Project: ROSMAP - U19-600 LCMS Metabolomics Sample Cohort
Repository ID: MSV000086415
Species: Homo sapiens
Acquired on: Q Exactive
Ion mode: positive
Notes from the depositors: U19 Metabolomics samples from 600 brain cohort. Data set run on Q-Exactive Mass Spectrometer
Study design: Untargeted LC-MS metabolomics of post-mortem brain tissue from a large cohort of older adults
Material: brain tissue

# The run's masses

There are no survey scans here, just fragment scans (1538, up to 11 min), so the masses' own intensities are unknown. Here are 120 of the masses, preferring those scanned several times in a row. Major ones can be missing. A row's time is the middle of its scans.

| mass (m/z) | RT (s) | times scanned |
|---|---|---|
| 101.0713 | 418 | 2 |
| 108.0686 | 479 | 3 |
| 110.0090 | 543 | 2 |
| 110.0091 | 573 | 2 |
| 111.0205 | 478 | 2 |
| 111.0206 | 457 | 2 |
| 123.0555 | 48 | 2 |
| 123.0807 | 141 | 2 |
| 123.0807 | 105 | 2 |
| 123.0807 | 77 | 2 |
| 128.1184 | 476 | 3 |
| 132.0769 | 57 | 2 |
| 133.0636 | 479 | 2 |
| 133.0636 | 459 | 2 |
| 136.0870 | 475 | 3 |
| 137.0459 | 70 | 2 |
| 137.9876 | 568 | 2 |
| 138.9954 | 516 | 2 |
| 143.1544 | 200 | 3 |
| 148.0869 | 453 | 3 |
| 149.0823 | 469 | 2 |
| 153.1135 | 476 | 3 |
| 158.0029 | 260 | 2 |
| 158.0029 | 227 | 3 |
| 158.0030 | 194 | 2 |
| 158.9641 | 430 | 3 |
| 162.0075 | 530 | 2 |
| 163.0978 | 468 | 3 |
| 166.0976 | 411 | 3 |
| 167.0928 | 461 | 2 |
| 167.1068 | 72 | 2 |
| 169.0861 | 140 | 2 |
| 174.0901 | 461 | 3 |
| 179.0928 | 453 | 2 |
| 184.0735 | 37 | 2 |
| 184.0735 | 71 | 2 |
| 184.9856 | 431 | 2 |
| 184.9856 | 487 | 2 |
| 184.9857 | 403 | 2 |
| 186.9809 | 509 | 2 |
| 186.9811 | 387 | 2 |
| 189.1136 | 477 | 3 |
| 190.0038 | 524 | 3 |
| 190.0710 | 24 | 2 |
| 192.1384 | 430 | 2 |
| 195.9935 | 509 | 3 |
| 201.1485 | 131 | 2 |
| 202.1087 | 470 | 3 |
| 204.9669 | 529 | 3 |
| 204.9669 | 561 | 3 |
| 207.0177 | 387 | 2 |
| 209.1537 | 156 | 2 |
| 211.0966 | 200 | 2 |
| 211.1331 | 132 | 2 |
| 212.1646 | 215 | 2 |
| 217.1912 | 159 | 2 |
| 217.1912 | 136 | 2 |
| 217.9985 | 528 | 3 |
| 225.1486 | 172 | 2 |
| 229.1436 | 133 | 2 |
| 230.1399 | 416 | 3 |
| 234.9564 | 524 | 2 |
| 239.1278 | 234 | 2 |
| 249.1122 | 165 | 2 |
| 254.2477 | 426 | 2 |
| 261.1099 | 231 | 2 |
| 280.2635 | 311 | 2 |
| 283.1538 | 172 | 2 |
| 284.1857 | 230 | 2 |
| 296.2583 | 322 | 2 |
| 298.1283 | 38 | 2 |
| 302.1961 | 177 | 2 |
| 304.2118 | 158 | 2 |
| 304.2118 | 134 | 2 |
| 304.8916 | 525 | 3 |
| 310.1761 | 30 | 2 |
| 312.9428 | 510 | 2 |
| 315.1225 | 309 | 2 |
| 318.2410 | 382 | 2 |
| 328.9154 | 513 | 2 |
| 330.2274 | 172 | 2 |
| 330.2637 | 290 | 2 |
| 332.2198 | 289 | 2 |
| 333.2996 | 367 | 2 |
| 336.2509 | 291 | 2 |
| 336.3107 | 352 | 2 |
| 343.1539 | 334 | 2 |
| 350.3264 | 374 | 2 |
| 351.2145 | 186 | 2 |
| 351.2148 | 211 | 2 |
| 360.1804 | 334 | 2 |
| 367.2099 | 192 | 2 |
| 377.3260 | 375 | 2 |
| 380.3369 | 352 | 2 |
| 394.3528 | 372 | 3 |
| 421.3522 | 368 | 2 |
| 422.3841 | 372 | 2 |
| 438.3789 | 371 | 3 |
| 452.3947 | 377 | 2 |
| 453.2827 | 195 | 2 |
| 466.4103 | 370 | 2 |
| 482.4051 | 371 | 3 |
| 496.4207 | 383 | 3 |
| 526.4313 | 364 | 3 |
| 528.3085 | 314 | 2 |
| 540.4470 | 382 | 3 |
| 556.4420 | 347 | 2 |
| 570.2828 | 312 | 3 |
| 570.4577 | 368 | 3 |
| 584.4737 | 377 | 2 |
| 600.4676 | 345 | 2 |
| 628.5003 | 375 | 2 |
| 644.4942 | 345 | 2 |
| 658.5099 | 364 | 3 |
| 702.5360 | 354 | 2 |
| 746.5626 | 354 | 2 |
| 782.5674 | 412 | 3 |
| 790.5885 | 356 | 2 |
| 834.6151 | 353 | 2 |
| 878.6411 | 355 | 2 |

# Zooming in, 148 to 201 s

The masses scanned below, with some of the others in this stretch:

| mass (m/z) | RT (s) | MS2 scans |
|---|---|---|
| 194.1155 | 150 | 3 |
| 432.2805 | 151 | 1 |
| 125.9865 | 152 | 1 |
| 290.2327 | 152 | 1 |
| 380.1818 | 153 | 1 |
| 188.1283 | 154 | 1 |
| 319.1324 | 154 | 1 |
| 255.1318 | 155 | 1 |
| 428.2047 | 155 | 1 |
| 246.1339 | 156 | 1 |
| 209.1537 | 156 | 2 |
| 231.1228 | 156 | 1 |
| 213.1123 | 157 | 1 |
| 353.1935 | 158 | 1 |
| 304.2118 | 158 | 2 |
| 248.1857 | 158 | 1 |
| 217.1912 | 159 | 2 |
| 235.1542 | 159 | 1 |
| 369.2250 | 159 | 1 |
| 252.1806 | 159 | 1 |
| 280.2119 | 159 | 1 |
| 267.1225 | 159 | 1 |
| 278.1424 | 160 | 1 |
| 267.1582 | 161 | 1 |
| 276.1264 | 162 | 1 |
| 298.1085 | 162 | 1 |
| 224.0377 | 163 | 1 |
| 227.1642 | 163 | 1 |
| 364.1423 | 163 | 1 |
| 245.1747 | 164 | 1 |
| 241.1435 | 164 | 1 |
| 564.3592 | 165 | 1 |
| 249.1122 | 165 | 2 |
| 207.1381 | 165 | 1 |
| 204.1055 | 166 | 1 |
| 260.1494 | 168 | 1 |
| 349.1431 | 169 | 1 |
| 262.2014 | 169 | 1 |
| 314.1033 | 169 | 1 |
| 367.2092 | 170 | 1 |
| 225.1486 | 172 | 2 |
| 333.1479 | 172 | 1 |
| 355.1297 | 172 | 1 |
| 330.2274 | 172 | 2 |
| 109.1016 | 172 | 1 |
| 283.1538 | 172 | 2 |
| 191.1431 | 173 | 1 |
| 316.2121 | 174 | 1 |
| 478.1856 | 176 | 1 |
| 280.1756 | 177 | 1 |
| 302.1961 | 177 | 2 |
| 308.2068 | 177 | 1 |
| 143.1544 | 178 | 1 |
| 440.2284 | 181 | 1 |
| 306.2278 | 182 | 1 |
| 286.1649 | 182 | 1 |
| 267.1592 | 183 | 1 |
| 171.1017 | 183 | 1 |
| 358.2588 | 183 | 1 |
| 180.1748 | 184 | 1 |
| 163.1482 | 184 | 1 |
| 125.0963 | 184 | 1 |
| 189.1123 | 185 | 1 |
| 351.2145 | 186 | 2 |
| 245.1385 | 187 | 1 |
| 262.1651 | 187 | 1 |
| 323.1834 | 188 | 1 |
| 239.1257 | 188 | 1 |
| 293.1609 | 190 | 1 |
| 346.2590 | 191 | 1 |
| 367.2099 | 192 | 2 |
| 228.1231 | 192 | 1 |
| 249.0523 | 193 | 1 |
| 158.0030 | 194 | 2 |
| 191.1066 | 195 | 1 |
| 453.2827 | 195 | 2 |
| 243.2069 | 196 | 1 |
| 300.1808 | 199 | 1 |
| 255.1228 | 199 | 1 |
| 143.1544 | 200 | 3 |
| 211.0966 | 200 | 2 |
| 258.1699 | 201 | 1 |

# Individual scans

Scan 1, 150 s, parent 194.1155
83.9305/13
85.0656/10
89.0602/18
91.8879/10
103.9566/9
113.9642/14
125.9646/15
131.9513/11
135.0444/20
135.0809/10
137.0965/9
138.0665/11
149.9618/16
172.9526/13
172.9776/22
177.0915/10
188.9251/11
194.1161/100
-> Reads as inorganic or metal-containing ion. This scan alone may not settle the call. Confidence 0.78.

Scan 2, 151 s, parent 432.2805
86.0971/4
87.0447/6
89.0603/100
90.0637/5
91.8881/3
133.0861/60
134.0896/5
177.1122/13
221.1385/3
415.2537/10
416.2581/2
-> Likely Nonaethylene glycol, OCCOCCOCCOCCOCCOCCOCCOCCOCCO (C18H38O10, [M+NH4]+). Confidence 0.86. Class: Organooxygen compounds.
Structure candidates for C18H38O10 [M+NH4]+, most likely first:
  Nonaethylene glycol, OCCOCCOCCOCCOCCOCCOCCOCCOCCO, p=86%
  something else, p=14%
Peak assignments:
  177.1122 = C8H17O4+
  133.0861 = C6H13O3+
  89.0603 = C4H9O2+
  87.0447 = C4H7O2+

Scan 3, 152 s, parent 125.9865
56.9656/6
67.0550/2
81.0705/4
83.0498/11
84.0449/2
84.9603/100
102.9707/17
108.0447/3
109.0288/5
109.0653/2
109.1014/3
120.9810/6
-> Reads as calcium adduct ion (CaC3H4NO2+). Confidence 0.65.

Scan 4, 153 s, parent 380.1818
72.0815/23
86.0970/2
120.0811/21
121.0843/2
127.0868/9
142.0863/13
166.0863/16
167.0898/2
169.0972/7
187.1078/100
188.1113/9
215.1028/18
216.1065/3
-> [M+H]+ of C18H25N3O6; a weak lead is Asp-Val-Phe, CC(C)C(NC(=O)C(N)CC(=O)O)C(=O)NC(Cc1ccccc1)C(=O)O or something close to it. Confidence 0.68. Class: Polypeptides.
Peak assignments:
  215.1028 = C9H15N2O4+
  187.1078 = C8H15N2O3+
  169.0972 = C8H13N2O2+
  166.0863 = C9H12NO2+
  142.0863 = C7H12NO2+
  127.0868 = C6H11N2O+
  120.0811 = C8H10N+
  72.0815 = C4H10N+

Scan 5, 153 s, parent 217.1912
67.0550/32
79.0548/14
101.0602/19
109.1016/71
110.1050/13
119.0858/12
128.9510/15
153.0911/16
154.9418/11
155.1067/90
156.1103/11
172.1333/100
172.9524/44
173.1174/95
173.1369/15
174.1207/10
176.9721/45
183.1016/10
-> Tentative composition C11H25N2O2+. Another ion of the same compound would help confirm this. Much of the strong signal is not assigned to this ion.

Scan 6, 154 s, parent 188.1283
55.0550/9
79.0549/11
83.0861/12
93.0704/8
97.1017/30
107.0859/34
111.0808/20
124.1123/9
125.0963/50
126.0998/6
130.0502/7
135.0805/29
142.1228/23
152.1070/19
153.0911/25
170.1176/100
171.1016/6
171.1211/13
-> [M+H]+ of C9H17NO3; best candidate, uncertain: 9-amino-9-oxononanoic acid, NC(=O)CCCCCCCC(=O)O. Confidence 0.51. Class: Fatty Acyls.
Structure candidates for C9H17NO3 [M+H]+, most likely first:
  9-amino-9-oxononanoic acid, NC(=O)CCCCCCCC(=O)O, p=51%
  8-amino-7-oxononanoic acid, CC(N)C(=O)CCCCCC(=O)O, p=7%
  8-amino-2-methyl-8-oxooctanoic acid, CC(CCCCCC(N)=O)C(=O)O, p=5%
  something else, p=37%
Peak assignments:
  171.1016 = C9H15O3+ (loss of NH3)
  170.1176 = C9H16NO2+ (loss of H2O)
  153.0911 = C9H13O2+ (loss of H2O + NH3)
  152.1070 = C9H14NO+ (loss of 2 H2O)
  142.1228 = C8H16NO+ (loss of CH2O2)
  135.0805 = C9H11O+ (loss of 2 H2O + NH3)
  130.0502 = C5H8NO3+ (loss of C4H10)
  125.0963 = C8H13O+ (loss of CH5NO2)
  124.1123 = C8H14N+ (loss of CH2O2 + H2O)
  111.0808 = C7H11O+ (loss of C2H7NO2)
  107.0859 = C8H11+
  97.1017 = C7H13+ (loss of C2H5NO3)
  93.0704 = C7H9+
  83.0861 = C6H11+
  79.0549 = C6H7+
  55.0550 = C4H7+

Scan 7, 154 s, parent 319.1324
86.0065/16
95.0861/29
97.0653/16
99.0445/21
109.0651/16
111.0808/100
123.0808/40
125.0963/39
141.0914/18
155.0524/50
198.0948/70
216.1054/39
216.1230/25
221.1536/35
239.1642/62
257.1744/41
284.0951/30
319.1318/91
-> Tentative composition C13H23N2O5S+. Confidence 0.61.
Structure candidates for C13H22N2O5S [M+H]+, most likely first:
  O=C(O)CCCCCCC1NC(C(=O)NCC(=O)O)CS1 (in silico), p=12%
  something else, p=88%
Peak assignments:
  319.1318 = C13H23N2O5S+ (precursor)
  284.0951 = C13H18NO4S+ (loss of H2O + NH3)
  216.1230 = C10H18NO4+
  216.1054 = C10H18NO2S+
  198.0948 = C10H16NOS+
  155.0524 = C8H11OS+
  141.0914 = C8H13O2+
  125.0963 = C8H13O+
  123.0808 = C8H11O+
  111.0808 = C7H11O+
  109.0651 = C7H9O+
  99.0445 = C5H7O2+
  97.0653 = C6H9O+
  95.0861 = C7H11+
  86.0065 = C3H4NS+

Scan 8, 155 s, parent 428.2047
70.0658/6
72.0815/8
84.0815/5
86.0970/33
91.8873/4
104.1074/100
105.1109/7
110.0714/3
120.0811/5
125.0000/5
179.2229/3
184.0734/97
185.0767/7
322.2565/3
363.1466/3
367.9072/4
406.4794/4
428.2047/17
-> Likely the lipid LPC 9:1;O2 (C17H34NO9P, [M+H]+). Confidence 0.76.
Peak assignments:
  428.2047 = C17H35NO9P+ (precursor)
  184.0734 = C5H15NO4P+
  125.0000 = C2H6O4P+
  120.0811 = C8H10N+
  104.1074 = C5H14NO+
  86.0970 = C5H12N+
  84.0815 = C5H10N+
  72.0815 = C4H10N+
  70.0658 = C4H8N+

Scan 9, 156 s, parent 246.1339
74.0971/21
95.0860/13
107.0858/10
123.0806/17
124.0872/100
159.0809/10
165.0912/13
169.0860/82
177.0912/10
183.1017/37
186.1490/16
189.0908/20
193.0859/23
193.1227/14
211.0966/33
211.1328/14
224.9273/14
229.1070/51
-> Composition C11H20NO5+; not identified further. Confidence 0.97.
Peak assignments:
  229.1070 = C11H17O5+ (loss of NH3)
  211.0966 = C11H15O4+ (loss of H2O + NH3)
  193.0859 = C11H13O3+ (loss of 2 H2O + NH3)
  183.1017 = C10H15O3+ (loss of CH5NO2)
  169.0860 = C9H13O3+ (loss of C2H7NO2)
  165.0912 = C10H13O2+
  123.0806 = C8H11O+
  107.0858 = C8H11+
  95.0860 = C7H11+

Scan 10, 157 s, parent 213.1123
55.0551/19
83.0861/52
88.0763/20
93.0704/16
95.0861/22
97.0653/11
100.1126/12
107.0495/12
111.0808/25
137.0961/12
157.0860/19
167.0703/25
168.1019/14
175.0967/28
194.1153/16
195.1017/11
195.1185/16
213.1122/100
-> Likely formula C11H16O4 ([M+H]+, ion C11H17O4+). Confidence 0.82.
Peak assignments:
  213.1122 = C11H17O4+ (precursor)
  195.1017 = C11H15O3+ (loss of H2O)
  175.0967 = C8H15O4+ (loss of C3H2)
  167.0703 = C9H11O3+ (loss of C2H6O)
  157.0860 = C8H13O3+ (loss of C3H4O)
  137.0961 = C9H13O+ (loss of C2H4O3)
  111.0808 = C7H11O+
  107.0495 = C7H7O+
  97.0653 = C6H9O+
  95.0861 = C7H11+
  93.0704 = C7H9+
  83.0861 = C6H11+
  55.0551 = C4H7+

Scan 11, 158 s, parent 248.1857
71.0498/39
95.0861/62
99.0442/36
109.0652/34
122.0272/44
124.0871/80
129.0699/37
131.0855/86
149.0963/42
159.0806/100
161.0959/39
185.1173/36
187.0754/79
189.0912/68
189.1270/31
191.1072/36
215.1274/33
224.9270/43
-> Composition C12H26NO4+; not identified further. Another ion of the same compound would help confirm this. Much of the strong signal is not assigned to this ion.

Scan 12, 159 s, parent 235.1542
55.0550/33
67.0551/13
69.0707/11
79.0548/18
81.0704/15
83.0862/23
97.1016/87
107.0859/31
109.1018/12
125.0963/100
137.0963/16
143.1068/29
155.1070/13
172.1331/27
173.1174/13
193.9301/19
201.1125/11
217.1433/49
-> A weak lead: MG 8:0;O, C11H22O5, [M+H]+. Confidence 0.79.
Peak assignments:
  217.1433 = C11H21O4+ (loss of H2O)
  201.1125 = C10H17O4+
  173.1174 = C9H17O3+ (loss of C2H6O2)
  155.1070 = C9H15O2+
  143.1068 = C8H15O2+ (loss of C3H8O3)
  137.0963 = C9H13O+
  125.0963 = C8H13O+
  109.1018 = C8H13+
  107.0859 = C8H11+
  97.1016 = C7H13+
  83.0862 = C6H11+
  81.0704 = C6H9+
  79.0548 = C6H7+
  69.0707 = C5H9+
  67.0551 = C5H7+
  55.0550 = C4H7+

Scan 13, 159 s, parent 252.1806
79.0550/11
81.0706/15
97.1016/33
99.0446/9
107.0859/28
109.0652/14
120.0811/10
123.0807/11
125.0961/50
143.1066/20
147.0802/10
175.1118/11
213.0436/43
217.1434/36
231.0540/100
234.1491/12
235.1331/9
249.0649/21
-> Comes out with scan 12, and the two masses fit one molecule, C11H22O5, as [M+H]+ there and [M+NH4]+ here. So this ion is probably C11H26NO5+.
Peak assignments:
  217.1434 = C11H21O4+ (loss of H2O + NH3)
  143.1066 = C8H15O2+
  125.0961 = C8H13O+
  123.0807 = C8H11O+
  109.0652 = C7H9O+
  107.0859 = C8H11+
  99.0446 = C5H7O2+
  97.1016 = C7H13+
  81.0706 = C6H9+
  79.0550 = C6H7+

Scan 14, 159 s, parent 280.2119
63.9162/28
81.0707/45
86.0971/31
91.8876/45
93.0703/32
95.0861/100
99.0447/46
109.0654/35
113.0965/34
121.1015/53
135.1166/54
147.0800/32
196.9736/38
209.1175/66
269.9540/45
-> Tentative composition C13H30NO5+. Another ion of the same compound would help confirm this. Confidence 0.89.
Peak assignments:
  147.0800 = C10H11O+
  135.1166 = C10H15+
  121.1015 = C9H13+
  113.0965 = C7H13O+
  109.0654 = C7H9O+
  99.0447 = C5H7O2+
  95.0861 = C7H11+
  93.0703 = C7H9+
  86.0971 = C5H12N+
  81.0707 = C6H9+

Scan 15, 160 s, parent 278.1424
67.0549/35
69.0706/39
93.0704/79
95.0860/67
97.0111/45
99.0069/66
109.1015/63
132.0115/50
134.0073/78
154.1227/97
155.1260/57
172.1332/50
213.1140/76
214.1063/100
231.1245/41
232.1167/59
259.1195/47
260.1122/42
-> Tentative composition C12H24NO4S+. This scan alone may not settle the call. Confidence 0.72.
Peak assignments:
  172.1332 = C9H18NO2+
  154.1227 = C9H16NO+
  134.0073 = C7H4NS+
  132.0115 = C4H6NO2S+
  109.1015 = C8H13+
  97.0111 = C5H5S+
  95.0860 = C7H11+
  93.0704 = C7H9+
  69.0706 = C5H9+
  67.0549 = C5H7+

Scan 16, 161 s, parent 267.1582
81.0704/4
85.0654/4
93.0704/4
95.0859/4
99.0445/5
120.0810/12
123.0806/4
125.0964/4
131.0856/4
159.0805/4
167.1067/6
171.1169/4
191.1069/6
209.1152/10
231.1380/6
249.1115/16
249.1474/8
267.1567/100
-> Precursor loses H2O to 249.1474, 2 H2O to 231.1380. Fragments with one fitting formula: 131.0856 C10H11+, 125.0964 C8H13O+, 123.0806 C8H11O+, 120.0810 C8H10N+, 99.0445 C5H7O2+, 95.0859 C7H11+, 93.0704 C7H9+, 85.0654 C5H9O+, 81.0704 C6H9+. Possible markers: 120.0810 (phenylalanine immonium).

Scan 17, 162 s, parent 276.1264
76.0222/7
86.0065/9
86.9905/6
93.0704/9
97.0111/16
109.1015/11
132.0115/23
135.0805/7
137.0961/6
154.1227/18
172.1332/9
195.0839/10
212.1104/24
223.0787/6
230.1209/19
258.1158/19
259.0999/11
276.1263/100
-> [M+H]+ of C12H21NO4S; best candidate, uncertain: 2-(7-carboxyheptyl)-1,3-thiazolidine-4-carboxylic acid, O=C(O)CCCCCCCC1NC(C(=O)O)CS1. Confidence 0.68. Class: Carboxylic acids and derivatives.
Structure candidates for C12H21NO4S [M+H]+, most likely first:
  2-(7-carboxyheptyl)-1,3-thiazolidine-4-carboxylic acid, O=C(O)CCCCCCCC1NC(C(=O)O)CS1, p=68%
  something else, p=32%
Peak assignments:
  276.1263 = C12H22NO4S+ (precursor)
  259.0999 = C12H19O4S+ (loss of NH3)
  258.1158 = C12H20NO3S+ (loss of H2O)
  230.1209 = C11H20NO2S+ (loss of CH2O2)
  223.0787 = C12H15O2S+ (loss of 2 H2O + NH3)
  212.1104 = C11H18NOS+ (loss of CH2O2 + H2O)
  195.0839 = C11H15OS+
  172.1332 = C9H18NO2+
  154.1227 = C9H16NO+
  137.0961 = C9H13O+
  135.0805 = C9H11O+
  132.0115 = C4H6NO2S+
  109.1015 = C8H13+
  97.0111 = C5H5S+
  93.0704 = C7H9+
  86.9905 = C3H3OS+
  86.0065 = C3H4NS+
  76.0222 = C2H6NS+

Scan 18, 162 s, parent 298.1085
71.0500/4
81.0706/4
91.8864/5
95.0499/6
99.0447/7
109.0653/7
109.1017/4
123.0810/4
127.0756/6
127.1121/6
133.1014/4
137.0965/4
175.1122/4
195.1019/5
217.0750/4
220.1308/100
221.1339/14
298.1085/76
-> Comes out with scan 17, and together they fit one molecule, C12H21NO4S, as [M+H]+ there and [M+Na]+ here. So this ion is probably C12H21NNaO4S+.
Peak assignments:
  298.1085 = C12H21NNaO4S+ (precursor)
  220.1308 = C11H19NNaO2+ (loss of CH2O2S)
  195.1019 = C11H15O3+
  127.1121 = C8H15O+
  127.0756 = C7H11O2+
  109.1017 = C8H13+
  109.0653 = C7H9O+
  99.0447 = C5H7O2+
  95.0499 = C6H7O+
  81.0706 = C6H9+
  71.0500 = C4H7O+

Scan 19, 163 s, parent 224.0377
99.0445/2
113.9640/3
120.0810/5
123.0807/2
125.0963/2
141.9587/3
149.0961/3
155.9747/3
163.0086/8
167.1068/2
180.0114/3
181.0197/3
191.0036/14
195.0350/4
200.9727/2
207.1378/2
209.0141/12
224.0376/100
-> Likely formula C10H9NO3S ([M+H]+, ion C10H10NO3S+). Confidence 0.84.
Peak assignments:
  224.0376 = C10H10NO3S+ (precursor)
  209.0141 = C9H7NO3S+•
  195.0350 = C9H9NO2S+•
  191.0036 = C9H5NO2S+•
  181.0197 = C8H7NO2S+•
  180.0114 = C8H6NO2S+ (loss of C2H4O)
  163.0086 = C8H5NOS+•
  120.0810 = C8H10N+
  113.9640 = C3NO2S+
  99.0445 = C5H7O2+

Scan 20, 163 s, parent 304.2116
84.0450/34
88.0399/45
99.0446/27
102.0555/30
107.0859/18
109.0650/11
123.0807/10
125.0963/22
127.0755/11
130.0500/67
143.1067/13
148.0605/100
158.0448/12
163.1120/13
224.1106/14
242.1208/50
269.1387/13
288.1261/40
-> Tentative composition C15H30NO5+. Confidence 0.74.
Peak assignments:
  163.1120 = C11H15O+
  158.0448 = C6H8NO4+
  148.0605 = C5H10NO4+
  143.1067 = C8H15O2+
  130.0500 = C5H8NO3+
  127.0755 = C7H11O2+
  125.0963 = C8H13O+
  123.0807 = C8H11O+
  109.0650 = C7H9O+
  107.0859 = C8H11+
  102.0555 = C4H8NO2+
  99.0446 = C5H7O2+
  88.0399 = C3H6NO2+
  84.0450 = C4H6NO+

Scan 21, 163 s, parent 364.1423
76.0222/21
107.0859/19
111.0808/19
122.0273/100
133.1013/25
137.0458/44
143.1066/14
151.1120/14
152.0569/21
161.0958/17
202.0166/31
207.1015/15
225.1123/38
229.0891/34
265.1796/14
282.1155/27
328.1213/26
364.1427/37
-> Likely formula C15H25NO7S ([M+H]+, ion C15H26NO7S+). Confidence 0.82.
Peak assignments:
  364.1427 = C15H26NO7S+ (precursor)
  328.1213 = C15H22NO5S+ (loss of 2 H2O)
  229.0891 = C11H17O3S+
  225.1123 = C12H17O4+
  207.1015 = C12H15O3+
  202.0166 = C7H8NO4S+
  161.0958 = C11H13O+
  151.1120 = C10H15O+
  143.1066 = C8H15O2+
  137.0458 = C4H9O5+
  133.1013 = C10H13+
  122.0273 = C3H8NO2S+
  111.0808 = C7H11O+
  107.0859 = C8H11+
  76.0222 = C2H6NS+

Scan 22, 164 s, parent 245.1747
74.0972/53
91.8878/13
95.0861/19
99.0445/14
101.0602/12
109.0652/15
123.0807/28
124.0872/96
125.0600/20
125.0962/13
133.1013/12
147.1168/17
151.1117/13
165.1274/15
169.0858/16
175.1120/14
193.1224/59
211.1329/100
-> Likely formula C13H24O4 ([M+H]+, ion C13H25O4+). Confidence 0.89.
Peak assignments:
  211.1329 = C12H19O3+
  193.1224 = C12H17O2+
  175.1120 = C12H15O+
  165.1274 = C11H17O+
  151.1117 = C10H15O+
  147.1168 = C11H15+
  133.1013 = C10H13+
  125.0962 = C8H13O+
  125.0600 = C7H9O2+
  123.0807 = C8H11O+
  109.0652 = C7H9O+
  101.0602 = C5H9O2+
  99.0445 = C5H7O2+
  95.0861 = C7H11+

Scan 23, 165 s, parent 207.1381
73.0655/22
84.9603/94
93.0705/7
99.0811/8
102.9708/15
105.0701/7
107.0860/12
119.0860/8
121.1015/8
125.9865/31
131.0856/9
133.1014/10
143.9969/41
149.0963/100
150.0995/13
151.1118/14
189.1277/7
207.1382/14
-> Composition C13H19O2+; not identified further. May be an in-source fragment. Much of the strong signal is not assigned to this ion.

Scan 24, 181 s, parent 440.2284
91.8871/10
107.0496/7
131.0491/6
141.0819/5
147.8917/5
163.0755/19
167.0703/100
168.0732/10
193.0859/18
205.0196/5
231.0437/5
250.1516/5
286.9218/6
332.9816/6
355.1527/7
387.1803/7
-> Likely formula C22H30O8 ([M+NH4]+, ion C22H34NO8+). Confidence 0.94.
Structure candidates for C22H30O8 [M+NH4]+, most likely first:
  5,5'-Dimethoxysecoisolariciresinol, COc1cc(CC(CO)C(CO)Cc2cc(OC)c(O)c(OC)c2)cc(OC)c1O, p=34%
  COc1cc(CC(O)C(O)CC(O)CCc2cc(OC)c(O)c(OC)c2)ccc1O, p=5%
  something else, p=61%
Peak assignments:
  387.1803 = C22H27O6+ (loss of 2 H2O + NH3)
  193.0859 = C11H13O3+
  167.0703 = C9H11O3+
  163.0755 = C10H11O2+
  131.0491 = C9H7O+
  107.0496 = C7H7O+

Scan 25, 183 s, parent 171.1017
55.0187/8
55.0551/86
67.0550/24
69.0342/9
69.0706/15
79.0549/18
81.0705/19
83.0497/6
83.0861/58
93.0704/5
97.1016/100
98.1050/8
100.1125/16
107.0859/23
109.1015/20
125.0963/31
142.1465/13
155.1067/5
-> Composition C9H15O3+; not identified further. Confidence 1.00.
Peak assignments:
  125.0963 = C8H13O+ (loss of CH2O2)
  109.1015 = C8H13+ (loss of CH2O3)
  107.0859 = C8H11+ (loss of CH2O2 + H2O)
  97.1016 = C7H13+ (loss of C2H2O3)
  93.0704 = C7H9+ (loss of C2H6O3)
  83.0861 = C6H11+ (loss of C3H4O3)
  83.0497 = C5H7O+ (loss of C4H8O2)
  81.0705 = C6H9+ (loss of C3H6O3)
  79.0549 = C6H7+ (loss of C3H8O3)
  69.0706 = C5H9+
  69.0342 = C4H5O+
  67.0550 = C5H7+
  55.0551 = C4H7+
  55.0187 = C3H3O+

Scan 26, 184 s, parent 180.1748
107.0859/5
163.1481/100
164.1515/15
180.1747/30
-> Composition C12H22N+; not identified further. Confidence 1.00. Class: Organonitrogen compounds.
Peak assignments:
  180.1747 = C12H22N+ (precursor)
  163.1481 = C12H19+ (loss of NH3)
  107.0859 = C8H11+ (loss of C4H11N)

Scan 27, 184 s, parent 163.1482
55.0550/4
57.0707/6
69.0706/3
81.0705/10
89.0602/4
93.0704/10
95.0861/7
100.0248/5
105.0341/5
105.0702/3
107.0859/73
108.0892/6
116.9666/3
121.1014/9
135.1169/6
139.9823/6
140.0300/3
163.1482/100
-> Composition C12H19+; not identified further. Confidence 1.00.
Peak assignments:
  163.1482 = C12H19+ (precursor)
  135.1169 = C10H15+ (loss of C2H4)
  121.1014 = C9H13+ (loss of C3H6)
  107.0859 = C8H11+ (loss of C4H8)
  95.0861 = C7H11+ (loss of C5H8)
  93.0704 = C7H9+ (loss of C5H10)
  81.0705 = C6H9+ (loss of C6H10)
  57.0707 = C4H9+
  55.0550 = C4H7+

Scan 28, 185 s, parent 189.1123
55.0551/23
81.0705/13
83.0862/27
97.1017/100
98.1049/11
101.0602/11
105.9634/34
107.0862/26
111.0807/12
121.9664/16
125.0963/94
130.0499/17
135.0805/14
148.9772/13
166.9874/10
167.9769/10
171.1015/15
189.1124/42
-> Likely formula C9H16O4 ([M+H]+, ion C9H17O4+). Confidence 0.96.
Structure candidates for C9H16O4 [M+H]+, most likely first:
  Azelaic acid, O=C(O)CCCCCCCC(=O)O, p=14%
  something else, p=86%
Peak assignments:
  189.1124 = C9H17O4+ (precursor)
  171.1015 = C9H15O3+ (loss of H2O)
  135.0805 = C9H11O+ (loss of 3 H2O)
  125.0963 = C8H13O+ (loss of CH2O2 + H2O)
  111.0807 = C7H11O+ (loss of C2H6O3)
  107.0862 = C8H11+
  101.0602 = C5H9O2+ (loss of C4H8O2)
  97.1017 = C7H13+ (loss of C2H4O4)
  83.0862 = C6H11+
  81.0705 = C6H9+
  55.0551 = C4H7+

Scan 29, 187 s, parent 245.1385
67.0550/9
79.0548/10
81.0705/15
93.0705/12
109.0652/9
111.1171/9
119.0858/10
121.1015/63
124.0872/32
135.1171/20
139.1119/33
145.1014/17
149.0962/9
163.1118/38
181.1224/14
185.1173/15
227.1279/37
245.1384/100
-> Composition C12H21O5+; not identified further. Confidence 1.00.
Peak assignments:
  245.1384 = C12H21O5+ (precursor)
  227.1279 = C12H19O4+ (loss of H2O)
  185.1173 = C10H17O3+ (loss of C2H4O2)
  181.1224 = C11H17O2+ (loss of CH2O2 + H2O)
  163.1118 = C11H15O+
  149.0962 = C10H13O+
  145.1014 = C11H13+
  139.1119 = C9H15O+
  135.1171 = C10H15+
  121.1015 = C9H13+
  119.0858 = C9H11+
  111.1171 = C8H15+
  109.0652 = C7H9O+
  93.0705 = C7H9+
  81.0705 = C6H9+
  79.0548 = C6H7+
  67.0550 = C5H7+

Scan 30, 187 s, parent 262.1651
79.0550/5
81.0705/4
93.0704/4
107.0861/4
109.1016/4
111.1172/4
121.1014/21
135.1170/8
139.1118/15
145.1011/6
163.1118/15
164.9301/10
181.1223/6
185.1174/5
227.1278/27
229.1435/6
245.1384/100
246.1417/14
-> Composition C12H24NO5+; not identified further. Confidence 1.00.
Peak assignments:
  245.1384 = C12H21O5+ (loss of NH3)
  227.1278 = C12H19O4+ (loss of H2O + NH3)
  185.1174 = C10H17O3+ (loss of C2H7NO2)
  181.1223 = C11H17O2+
  163.1118 = C11H15O+
  145.1011 = C11H13+
  139.1118 = C9H15O+
  135.1170 = C10H15+
  121.1014 = C9H13+
  111.1172 = C8H15+
  109.1016 = C8H13+
  107.0861 = C8H11+
  93.0704 = C7H9+
  81.0705 = C6H9+
  79.0550 = C6H7+

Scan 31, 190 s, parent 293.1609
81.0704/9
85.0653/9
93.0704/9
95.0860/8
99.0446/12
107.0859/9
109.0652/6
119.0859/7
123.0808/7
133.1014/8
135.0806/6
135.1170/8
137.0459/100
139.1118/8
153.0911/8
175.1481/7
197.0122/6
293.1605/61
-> Best formula C14H20N4O3 as [M+H]+; not identified further.
Peak assignments:
  293.1605 = C14H21N4O3+ (precursor)
  153.0911 = C9H13O2+
  139.1118 = C9H15O+
  137.0459 = C5H5N4O+
  135.1170 = C10H15+
  135.0806 = C9H11O+
  133.1014 = C10H13+
  123.0808 = C8H11O+
  119.0859 = C9H11+
  109.0652 = C7H9O+
  107.0859 = C8H11+
  99.0446 = C5H7O2+
  95.0860 = C7H11+
  93.0704 = C7H9+
  85.0653 = C5H9O+
  81.0704 = C6H9+

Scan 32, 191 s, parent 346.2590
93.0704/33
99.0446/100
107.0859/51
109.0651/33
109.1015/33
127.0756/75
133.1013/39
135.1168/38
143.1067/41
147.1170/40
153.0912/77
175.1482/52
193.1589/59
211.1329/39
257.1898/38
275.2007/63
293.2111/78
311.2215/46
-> Composition C18H36NO5+; not identified further. Confidence 0.93.
Peak assignments:
  293.2111 = C18H29O3+ (loss of 2 H2O + NH3)
  275.2007 = C18H27O2+
  257.1898 = C18H25O+
  175.1482 = C13H19+
  153.0912 = C9H13O2+
  147.1170 = C11H15+
  143.1067 = C8H15O2+
  135.1168 = C10H15+
  133.1013 = C10H13+
  127.0756 = C7H11O2+
  109.1015 = C8H13+
  109.0651 = C7H9O+
  107.0859 = C8H11+
  99.0446 = C5H7O2+
  93.0704 = C7H9+

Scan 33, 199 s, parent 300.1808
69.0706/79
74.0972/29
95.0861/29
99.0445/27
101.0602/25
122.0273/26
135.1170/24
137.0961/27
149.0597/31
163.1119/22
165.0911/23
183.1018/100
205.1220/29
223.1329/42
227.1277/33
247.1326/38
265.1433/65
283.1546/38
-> Composition C15H26NO5+; not identified further. Confidence 1.00.
Peak assignments:
  283.1546 = C15H23O5+ (loss of NH3)
  265.1433 = C15H21O4+ (loss of H2O + NH3)
  247.1326 = C15H19O3+ (loss of 2 H2O + NH3)
  227.1277 = C12H19O4+ (loss of C3H7NO)
  223.1329 = C13H19O3+ (loss of C2H7NO2)
  205.1220 = C13H17O2+
  183.1018 = C10H15O3+
  165.0911 = C10H13O2+
  163.1119 = C11H15O+
  149.0597 = C9H9O2+
  137.0961 = C9H13O+
  135.1170 = C10H15+
  101.0602 = C5H9O2+
  99.0445 = C5H7O2+
  95.0861 = C7H11+
  69.0706 = C5H9+

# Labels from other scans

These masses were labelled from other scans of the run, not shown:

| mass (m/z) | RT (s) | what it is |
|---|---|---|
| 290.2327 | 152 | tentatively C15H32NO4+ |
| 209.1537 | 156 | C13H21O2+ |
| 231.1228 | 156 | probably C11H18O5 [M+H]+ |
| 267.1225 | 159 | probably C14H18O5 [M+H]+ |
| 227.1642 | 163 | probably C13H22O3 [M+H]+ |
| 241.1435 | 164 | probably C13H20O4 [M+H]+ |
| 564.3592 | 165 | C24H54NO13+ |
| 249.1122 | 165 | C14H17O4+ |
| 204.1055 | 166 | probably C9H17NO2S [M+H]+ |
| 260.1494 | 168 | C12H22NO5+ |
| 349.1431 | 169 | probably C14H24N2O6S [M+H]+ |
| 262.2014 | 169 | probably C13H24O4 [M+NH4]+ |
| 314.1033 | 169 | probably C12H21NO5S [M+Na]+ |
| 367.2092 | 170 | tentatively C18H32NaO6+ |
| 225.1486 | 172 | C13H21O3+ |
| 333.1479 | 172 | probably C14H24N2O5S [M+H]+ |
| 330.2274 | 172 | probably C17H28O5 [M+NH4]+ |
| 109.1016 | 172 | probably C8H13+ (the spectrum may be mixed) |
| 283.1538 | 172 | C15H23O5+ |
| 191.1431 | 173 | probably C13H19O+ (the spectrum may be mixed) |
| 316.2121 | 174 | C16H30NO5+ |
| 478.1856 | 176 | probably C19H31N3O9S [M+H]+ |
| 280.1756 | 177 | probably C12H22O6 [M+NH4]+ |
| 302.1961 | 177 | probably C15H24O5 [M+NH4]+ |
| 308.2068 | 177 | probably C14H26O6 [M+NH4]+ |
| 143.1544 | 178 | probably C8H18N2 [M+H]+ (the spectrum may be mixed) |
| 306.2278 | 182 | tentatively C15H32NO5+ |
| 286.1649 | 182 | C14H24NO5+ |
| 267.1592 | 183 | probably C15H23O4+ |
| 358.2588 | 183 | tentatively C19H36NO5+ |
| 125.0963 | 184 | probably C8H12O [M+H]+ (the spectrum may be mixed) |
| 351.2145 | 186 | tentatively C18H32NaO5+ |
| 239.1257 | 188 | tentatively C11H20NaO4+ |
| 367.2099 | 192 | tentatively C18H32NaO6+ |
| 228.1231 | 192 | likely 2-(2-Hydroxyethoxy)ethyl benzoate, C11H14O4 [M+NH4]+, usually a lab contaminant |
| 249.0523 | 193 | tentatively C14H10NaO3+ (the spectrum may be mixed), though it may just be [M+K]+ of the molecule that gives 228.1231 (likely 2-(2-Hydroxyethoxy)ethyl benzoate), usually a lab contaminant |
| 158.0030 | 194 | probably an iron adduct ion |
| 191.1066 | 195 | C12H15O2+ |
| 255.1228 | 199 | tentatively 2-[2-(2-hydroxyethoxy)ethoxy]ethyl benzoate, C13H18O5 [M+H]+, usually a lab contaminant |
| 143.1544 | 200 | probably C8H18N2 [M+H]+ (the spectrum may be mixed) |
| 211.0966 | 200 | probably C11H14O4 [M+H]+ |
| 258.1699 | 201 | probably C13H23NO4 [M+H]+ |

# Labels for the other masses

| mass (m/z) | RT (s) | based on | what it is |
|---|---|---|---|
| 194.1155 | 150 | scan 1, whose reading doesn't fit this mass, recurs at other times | unassigned (perhaps background, or a peak's tail) |
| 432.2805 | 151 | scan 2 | likely Nonaethylene glycol, C18H38O10 [M+NH4]+, usually a lab contaminant |
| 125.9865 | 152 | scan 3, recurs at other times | probably a calcium adduct ion (perhaps background, or a peak's tail) |
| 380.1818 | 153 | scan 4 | tentatively Asp-Val-Phe or an isomer, C18H25N3O6 [M+H]+ |
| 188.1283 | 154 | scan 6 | tentatively 9-amino-9-oxononanoic acid, C9H17NO3 [M+H]+ |
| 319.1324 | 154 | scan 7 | tentatively C13H23N2O5S+ |
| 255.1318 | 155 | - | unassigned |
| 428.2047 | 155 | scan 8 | likely LPC 9:1;O2, C17H34NO9P [M+H]+ |
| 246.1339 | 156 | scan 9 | C11H20NO5+ |
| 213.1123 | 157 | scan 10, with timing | probably [M+H-H2O]+ of the molecule that gives 231.1228 (C11H18O5) |
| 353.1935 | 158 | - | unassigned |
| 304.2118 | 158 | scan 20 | tentatively C15H30NO5+ |
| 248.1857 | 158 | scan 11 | probably C12H26NO4+ (the spectrum may be mixed) |
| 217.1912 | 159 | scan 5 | tentatively C11H25N2O2+ (the spectrum may be mixed) |
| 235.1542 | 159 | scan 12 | tentatively MG 8:0;O, C11H22O5 [M+H]+ |
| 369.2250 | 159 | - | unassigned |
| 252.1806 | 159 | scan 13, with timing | probably [M+NH4]+ of the molecule that gives 235.1542 (tentatively MG 8:0;O) |
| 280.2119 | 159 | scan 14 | tentatively C13H30NO5+ |
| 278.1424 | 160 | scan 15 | tentatively C12H24NO4S+ |
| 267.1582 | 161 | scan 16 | unassigned |
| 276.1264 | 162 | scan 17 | tentatively 2-(7-carboxyheptyl)-1,3-thiazolidine-4-carboxylic acid, C12H21NO4S [M+H]+ |
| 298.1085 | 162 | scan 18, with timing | probably [M+Na]+ of the molecule that gives 276.1264 (C12H21NO4S) |
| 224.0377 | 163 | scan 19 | probably C10H9NO3S [M+H]+ |
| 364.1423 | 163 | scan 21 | probably C15H25NO7S [M+H]+ |
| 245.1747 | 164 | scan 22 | probably C13H24O4 [M+H]+ |
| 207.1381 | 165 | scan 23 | probably C13H19O2+ (the spectrum may be mixed) |
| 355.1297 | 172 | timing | probably [M+Na]+ of the molecule that gives 333.1479 (C14H24N2O5S) |
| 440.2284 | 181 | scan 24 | probably C22H30O8 [M+NH4]+ |
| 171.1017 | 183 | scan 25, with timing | probably [M+H-H2O]+ of the molecule that gives 189.1123 (C9H16O4) |
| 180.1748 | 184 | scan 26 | C12H22N+ |
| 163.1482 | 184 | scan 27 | C12H19+ |
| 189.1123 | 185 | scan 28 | probably C9H16O4 [M+H]+ |
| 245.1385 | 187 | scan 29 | C12H21O5+ |
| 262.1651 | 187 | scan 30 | C12H24NO5+ |
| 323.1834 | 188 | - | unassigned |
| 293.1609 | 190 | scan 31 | probably C14H20N4O3 [M+H]+ |
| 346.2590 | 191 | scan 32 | C18H36NO5+ |
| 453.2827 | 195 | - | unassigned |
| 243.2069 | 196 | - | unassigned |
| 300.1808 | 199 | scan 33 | C15H26NO5+ |

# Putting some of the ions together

- At 156 s, 2 masses probably come from one molecule, C11H18O5: 231.1228 [M+H]+ and 213.1123 [M+H-H2O]+.
- At 159 s, 2 masses probably come from one molecule, tentatively MG 8:0;O (C11H22O5): 235.1542 [M+H]+ and 252.1806 [M+NH4]+.
- At 162 s, 2 masses probably come from one molecule, tentatively 2-(7-carboxyheptyl)-1,3-thiazolidine-4-carboxylic acid (C12H21NO4S): 276.1264 [M+H]+ and 298.1085 [M+Na]+.
- At 172 s, 2 masses probably come from one molecule, C14H24N2O5S: 333.1479 [M+H]+ and 355.1297 [M+Na]+.
- At 185 s, 2 masses probably come from one molecule, C9H16O4: 189.1123 [M+H]+ and 171.1017 [M+H-H2O]+.